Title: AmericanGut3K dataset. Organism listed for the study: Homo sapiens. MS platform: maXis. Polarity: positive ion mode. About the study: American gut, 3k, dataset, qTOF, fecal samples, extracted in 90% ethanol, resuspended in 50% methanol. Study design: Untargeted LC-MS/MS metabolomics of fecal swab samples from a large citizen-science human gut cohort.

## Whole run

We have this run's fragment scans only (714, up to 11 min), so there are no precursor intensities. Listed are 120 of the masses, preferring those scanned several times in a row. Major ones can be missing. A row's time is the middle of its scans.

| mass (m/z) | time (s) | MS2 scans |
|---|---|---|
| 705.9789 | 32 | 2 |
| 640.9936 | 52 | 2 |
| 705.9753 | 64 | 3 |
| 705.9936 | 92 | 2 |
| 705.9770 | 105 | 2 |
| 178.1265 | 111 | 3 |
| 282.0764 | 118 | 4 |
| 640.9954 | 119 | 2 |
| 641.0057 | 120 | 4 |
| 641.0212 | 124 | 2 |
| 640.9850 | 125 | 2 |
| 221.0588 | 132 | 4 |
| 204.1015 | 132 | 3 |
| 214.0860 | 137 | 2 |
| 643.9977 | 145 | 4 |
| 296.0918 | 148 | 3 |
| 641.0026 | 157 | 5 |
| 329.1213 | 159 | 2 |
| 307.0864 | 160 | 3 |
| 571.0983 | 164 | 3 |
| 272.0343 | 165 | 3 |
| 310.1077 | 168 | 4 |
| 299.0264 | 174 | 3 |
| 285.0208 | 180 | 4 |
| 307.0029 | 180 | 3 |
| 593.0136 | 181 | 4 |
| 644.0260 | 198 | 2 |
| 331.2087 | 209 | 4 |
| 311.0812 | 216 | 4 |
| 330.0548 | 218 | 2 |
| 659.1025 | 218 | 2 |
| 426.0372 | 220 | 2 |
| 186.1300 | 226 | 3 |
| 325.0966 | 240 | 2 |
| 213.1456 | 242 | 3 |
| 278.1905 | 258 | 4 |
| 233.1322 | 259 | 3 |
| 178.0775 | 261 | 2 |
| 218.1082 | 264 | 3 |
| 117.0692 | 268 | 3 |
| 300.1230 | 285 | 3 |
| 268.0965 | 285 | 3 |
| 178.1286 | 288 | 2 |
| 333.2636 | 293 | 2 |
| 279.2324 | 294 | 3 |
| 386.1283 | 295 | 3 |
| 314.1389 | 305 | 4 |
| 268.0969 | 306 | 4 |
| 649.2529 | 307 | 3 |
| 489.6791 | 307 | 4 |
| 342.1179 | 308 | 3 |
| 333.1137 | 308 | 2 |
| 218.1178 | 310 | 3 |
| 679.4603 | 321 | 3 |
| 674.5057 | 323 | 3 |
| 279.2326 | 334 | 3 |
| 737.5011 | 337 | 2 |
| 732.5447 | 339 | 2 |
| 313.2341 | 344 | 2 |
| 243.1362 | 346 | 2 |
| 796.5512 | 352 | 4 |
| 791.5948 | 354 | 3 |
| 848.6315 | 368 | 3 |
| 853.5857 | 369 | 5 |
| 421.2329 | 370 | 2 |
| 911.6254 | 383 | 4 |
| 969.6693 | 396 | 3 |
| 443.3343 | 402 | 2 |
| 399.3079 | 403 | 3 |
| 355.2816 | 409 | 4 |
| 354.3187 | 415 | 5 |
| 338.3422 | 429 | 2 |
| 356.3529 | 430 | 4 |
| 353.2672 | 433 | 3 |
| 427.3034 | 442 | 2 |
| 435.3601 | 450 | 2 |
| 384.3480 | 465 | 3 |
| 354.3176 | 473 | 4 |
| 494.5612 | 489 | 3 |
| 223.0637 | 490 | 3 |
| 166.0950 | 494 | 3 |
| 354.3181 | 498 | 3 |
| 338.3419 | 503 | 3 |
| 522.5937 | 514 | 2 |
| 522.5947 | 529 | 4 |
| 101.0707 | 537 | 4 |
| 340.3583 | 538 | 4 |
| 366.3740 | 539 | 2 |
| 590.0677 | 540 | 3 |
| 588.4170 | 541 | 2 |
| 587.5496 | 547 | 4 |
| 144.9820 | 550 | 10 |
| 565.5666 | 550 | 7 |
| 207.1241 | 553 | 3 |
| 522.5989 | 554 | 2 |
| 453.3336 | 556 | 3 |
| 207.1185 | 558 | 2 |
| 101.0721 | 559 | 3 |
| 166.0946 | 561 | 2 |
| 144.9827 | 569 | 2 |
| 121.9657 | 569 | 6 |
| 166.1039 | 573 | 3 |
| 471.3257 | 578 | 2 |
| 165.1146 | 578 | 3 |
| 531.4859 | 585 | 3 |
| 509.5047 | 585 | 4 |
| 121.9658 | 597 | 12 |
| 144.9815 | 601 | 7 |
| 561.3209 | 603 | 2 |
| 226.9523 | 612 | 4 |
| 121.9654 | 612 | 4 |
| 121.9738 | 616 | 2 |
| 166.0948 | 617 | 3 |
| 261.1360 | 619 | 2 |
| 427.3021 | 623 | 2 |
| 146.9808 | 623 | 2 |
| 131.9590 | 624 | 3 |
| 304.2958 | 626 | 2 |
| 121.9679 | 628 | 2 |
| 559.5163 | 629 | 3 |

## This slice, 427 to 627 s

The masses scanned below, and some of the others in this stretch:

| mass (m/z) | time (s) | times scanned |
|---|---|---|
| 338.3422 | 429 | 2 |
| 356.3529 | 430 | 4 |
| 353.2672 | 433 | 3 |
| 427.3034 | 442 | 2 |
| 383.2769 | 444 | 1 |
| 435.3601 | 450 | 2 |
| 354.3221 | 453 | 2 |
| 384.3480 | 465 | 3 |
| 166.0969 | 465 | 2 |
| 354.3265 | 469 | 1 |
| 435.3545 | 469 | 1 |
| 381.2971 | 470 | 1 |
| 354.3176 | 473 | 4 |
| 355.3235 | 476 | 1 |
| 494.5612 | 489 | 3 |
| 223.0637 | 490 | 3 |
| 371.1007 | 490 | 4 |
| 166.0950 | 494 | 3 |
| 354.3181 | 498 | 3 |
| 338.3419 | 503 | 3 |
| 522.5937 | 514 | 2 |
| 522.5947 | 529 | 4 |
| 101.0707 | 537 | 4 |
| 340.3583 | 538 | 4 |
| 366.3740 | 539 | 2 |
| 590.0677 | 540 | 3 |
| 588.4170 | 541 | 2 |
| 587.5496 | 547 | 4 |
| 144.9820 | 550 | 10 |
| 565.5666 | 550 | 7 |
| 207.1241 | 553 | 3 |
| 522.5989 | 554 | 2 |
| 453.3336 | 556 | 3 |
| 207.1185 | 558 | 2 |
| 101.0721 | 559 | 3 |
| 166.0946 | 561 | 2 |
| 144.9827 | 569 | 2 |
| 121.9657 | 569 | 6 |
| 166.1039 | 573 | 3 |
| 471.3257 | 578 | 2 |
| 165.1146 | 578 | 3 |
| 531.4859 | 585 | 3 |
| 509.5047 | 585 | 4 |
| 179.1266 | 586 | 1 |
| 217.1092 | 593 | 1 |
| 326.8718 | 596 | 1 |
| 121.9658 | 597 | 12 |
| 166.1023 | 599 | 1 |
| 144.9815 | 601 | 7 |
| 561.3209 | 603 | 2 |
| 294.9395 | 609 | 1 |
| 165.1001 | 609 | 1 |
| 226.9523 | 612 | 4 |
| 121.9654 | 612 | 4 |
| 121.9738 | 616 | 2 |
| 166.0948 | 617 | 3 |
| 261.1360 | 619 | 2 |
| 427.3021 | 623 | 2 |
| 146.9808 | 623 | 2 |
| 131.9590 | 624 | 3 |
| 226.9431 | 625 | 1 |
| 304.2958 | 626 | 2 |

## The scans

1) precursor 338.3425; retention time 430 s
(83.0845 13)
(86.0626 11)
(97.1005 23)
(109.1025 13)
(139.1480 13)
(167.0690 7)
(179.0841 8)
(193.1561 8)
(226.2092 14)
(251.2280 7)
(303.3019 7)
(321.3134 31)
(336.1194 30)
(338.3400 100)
A weak lead: FA 22:1 amide, C22H43NO, [M+H]+.

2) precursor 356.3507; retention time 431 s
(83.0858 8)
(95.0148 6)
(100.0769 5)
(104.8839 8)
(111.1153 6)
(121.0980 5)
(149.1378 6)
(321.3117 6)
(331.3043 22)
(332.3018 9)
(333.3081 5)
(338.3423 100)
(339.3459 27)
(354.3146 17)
Likely formula C22H45NO2 ([M+H]+, ion C22H46NO2+).
Fragment ions:
83.0858 = C6H11+
338.3423 = C22H44NO+

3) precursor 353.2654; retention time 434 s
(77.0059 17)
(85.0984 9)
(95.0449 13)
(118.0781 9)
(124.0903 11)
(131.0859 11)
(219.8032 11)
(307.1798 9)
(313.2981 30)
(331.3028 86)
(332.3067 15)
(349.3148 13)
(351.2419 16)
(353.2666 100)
Composition C19H38NaO4+; not identified further. Another ion of the same compound would help confirm this. Much of the strong signal is not assigned to this ion.

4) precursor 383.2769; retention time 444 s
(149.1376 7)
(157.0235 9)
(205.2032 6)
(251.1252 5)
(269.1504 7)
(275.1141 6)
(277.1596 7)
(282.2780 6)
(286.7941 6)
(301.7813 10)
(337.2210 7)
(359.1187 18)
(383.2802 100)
Best ion formula, uncertain: C22H39O5+. This scan alone may not settle the call.

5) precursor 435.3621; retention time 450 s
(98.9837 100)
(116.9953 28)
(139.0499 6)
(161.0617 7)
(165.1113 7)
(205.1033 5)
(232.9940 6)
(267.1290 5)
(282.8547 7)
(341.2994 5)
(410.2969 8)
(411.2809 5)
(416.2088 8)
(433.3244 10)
Likely formula C24H51O4P ([M+H]+, ion C24H52O4P+). Class: Organic phosphoric acids and derivatives. This scan alone may not settle the call.
Chance of each structure for C24H51O4P [M+H]+:
Tris(2-ethylhexyl)phosphate, CCCCC(CC)COP(=O)(OCC(CC)CCCC)OCC(CC)CCCC: 35%
something else: 65%
Fragment ions:
98.9837 = H4O4P+

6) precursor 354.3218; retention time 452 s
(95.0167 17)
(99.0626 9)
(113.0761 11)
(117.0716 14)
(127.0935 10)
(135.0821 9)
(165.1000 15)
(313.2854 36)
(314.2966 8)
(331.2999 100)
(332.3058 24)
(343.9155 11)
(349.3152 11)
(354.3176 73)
No formula scored well. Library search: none.

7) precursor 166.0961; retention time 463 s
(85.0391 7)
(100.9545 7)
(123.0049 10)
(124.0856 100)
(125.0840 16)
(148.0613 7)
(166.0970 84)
Precursor loses C2H2O to 124.0856. Low-mass fragments fit 85.0391 C3H5N2O+. No formula scored well. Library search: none.

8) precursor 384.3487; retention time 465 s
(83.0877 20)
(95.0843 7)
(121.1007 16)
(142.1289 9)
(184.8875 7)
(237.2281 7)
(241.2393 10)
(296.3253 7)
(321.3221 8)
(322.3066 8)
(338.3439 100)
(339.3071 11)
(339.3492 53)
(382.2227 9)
Best ion formula, uncertain: C23H46NO3+.

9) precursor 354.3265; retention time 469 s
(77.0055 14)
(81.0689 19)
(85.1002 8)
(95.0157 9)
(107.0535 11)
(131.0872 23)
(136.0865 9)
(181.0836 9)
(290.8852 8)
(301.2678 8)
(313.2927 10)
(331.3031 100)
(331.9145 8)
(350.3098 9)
Low-mass fragments fit 85.1002 C6H13+, 81.0689 C6H9+. No formula scored well. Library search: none.

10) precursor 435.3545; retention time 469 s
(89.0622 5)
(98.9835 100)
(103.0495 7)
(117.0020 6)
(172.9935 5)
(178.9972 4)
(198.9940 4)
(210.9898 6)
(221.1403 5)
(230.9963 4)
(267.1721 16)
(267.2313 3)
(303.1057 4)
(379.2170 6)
Best ion formula, uncertain: C24H48N2NaO3+. This scan alone may not settle the call.
Chance of each structure for C24H48N2O3 [M+Na]+:
2-amino-6-(octadecanoylamino)hexanoic acid, CCCCCCCCCCCCCCCCCC(=O)NCCCCC(N)C(=O)O: 34%
something else: 66%
Fragment ions:
103.0495 = C3H7N2O2+

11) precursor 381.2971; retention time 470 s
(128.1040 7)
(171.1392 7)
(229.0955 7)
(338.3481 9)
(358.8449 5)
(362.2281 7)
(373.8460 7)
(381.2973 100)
Best ion formula, uncertain: C21H42NaO4+. This scan alone may not settle the call.

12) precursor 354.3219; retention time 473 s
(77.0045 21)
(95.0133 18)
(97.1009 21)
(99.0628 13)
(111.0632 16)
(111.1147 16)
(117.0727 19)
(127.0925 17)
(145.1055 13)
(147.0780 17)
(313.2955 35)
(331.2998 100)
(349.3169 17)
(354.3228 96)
Low-mass fragments fit 97.1009 C7H13+, 95.0133 C5H3O2+. No formula scored well. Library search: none.

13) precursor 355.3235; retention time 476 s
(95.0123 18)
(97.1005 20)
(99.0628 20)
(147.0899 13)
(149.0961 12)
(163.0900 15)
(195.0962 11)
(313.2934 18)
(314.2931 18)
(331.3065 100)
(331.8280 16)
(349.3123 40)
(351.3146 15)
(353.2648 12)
Low-mass fragments fit 149.0961 C10H13O+, 97.1005 C7H13+, 95.0123 C5H3O2+. No formula scored well. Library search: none.

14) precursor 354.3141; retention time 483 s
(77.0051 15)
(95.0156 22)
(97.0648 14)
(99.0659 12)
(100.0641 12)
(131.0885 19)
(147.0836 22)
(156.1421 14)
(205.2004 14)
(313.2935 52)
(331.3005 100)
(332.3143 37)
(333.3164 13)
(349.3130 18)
Low-mass fragments fit 99.0659 C3H7N4+. No formula scored well. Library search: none.

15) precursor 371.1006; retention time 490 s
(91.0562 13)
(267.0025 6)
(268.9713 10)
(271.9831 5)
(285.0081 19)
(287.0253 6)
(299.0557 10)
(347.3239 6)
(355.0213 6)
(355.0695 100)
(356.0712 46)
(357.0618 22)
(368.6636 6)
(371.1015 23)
Likely siloxane background ion.

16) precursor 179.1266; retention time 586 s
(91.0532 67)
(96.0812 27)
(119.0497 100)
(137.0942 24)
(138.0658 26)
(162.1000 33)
Precursor loses NH3 to 162.1000. Low-mass fragments fit 96.0812 C6H10N+. No formula scored well. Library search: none.

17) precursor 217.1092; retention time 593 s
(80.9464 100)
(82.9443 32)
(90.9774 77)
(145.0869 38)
Likely inorganic or metal-containing ion. This scan alone may not settle the call.

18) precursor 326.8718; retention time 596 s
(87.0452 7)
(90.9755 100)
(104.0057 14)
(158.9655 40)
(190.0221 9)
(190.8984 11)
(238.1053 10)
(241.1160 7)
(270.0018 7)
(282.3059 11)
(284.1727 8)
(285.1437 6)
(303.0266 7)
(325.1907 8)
Likely inorganic or metal-containing ion. This scan alone may not settle the call.

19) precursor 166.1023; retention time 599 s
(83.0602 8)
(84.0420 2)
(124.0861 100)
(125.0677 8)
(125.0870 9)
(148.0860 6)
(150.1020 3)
No formula scored well. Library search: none.

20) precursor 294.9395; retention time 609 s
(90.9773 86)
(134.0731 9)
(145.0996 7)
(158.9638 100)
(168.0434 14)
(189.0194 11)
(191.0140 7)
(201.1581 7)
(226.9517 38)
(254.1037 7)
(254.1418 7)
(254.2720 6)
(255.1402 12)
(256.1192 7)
Likely salt cluster ion.

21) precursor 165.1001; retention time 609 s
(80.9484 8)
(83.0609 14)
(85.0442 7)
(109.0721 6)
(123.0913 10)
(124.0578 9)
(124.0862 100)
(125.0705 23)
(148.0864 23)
Low-mass fragments fit 124.0862 C6H10N3+, 123.0913 C7H11N2+, 83.0609 C4H7N2+. No formula scored well. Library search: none.

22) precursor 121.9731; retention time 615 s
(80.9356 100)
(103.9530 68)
Likely inorganic or metal-containing ion.

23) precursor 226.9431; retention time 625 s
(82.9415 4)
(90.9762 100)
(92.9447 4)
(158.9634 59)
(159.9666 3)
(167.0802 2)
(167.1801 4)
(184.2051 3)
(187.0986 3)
Likely inorganic or metal-containing ion. This scan alone may not settle the call.

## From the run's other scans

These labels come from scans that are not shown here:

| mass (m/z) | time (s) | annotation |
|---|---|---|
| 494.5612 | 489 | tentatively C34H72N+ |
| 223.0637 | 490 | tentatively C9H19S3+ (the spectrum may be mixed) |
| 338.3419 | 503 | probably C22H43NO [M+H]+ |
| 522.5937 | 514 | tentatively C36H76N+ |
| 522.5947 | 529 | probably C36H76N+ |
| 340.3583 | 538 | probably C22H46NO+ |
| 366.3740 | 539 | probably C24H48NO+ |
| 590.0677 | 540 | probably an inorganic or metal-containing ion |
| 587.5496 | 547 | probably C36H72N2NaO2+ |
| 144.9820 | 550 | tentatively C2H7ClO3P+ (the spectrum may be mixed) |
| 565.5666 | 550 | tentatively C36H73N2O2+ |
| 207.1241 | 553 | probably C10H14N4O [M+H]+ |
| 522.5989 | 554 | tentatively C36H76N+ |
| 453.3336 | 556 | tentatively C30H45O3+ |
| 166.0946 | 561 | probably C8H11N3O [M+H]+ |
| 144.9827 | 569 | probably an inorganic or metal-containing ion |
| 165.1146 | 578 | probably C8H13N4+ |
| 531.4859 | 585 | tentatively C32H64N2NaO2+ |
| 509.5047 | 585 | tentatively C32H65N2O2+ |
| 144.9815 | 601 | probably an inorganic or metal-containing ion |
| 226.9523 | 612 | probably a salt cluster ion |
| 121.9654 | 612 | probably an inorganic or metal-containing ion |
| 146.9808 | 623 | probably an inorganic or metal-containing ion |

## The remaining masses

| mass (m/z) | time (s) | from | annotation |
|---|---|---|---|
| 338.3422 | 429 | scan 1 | tentatively FA 22:1 amide, C22H43NO [M+H]+, usually a lab contaminant |
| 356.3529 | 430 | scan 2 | probably C22H45NO2 [M+H]+ |
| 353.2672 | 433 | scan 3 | probably C19H38NaO4+ (the spectrum may be mixed) |
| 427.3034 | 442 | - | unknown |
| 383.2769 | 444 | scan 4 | tentatively C22H39O5+ |
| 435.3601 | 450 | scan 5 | probably C24H51O4P [M+H]+ |
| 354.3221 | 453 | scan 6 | unknown |
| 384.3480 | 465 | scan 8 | tentatively C23H46NO3+ |
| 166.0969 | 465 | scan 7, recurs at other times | unknown (perhaps background, or a peak's tail) |
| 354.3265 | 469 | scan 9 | unknown |
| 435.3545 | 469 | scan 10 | tentatively C24H48N2NaO3+ |
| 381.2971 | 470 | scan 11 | tentatively C21H42NaO4+ |
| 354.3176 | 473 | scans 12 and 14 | unknown |
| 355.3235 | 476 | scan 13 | unknown |
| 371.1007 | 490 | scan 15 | probably a siloxane background ion |
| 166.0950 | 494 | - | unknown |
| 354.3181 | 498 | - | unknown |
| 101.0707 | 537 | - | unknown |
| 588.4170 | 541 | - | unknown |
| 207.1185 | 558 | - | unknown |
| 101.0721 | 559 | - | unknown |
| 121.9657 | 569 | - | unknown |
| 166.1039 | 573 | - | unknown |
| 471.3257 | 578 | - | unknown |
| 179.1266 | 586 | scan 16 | unknown |
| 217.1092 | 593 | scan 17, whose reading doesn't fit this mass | unknown |
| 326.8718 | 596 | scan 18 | probably an inorganic or metal-containing ion |
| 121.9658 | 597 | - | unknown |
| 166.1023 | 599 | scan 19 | unknown |
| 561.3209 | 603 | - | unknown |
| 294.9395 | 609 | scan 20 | probably a salt cluster ion |
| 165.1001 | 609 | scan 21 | unknown |
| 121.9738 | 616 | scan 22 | probably an inorganic or metal-containing ion |
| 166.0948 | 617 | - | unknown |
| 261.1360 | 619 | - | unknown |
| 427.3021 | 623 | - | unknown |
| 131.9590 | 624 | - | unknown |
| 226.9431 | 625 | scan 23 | probably an inorganic or metal-containing ion |
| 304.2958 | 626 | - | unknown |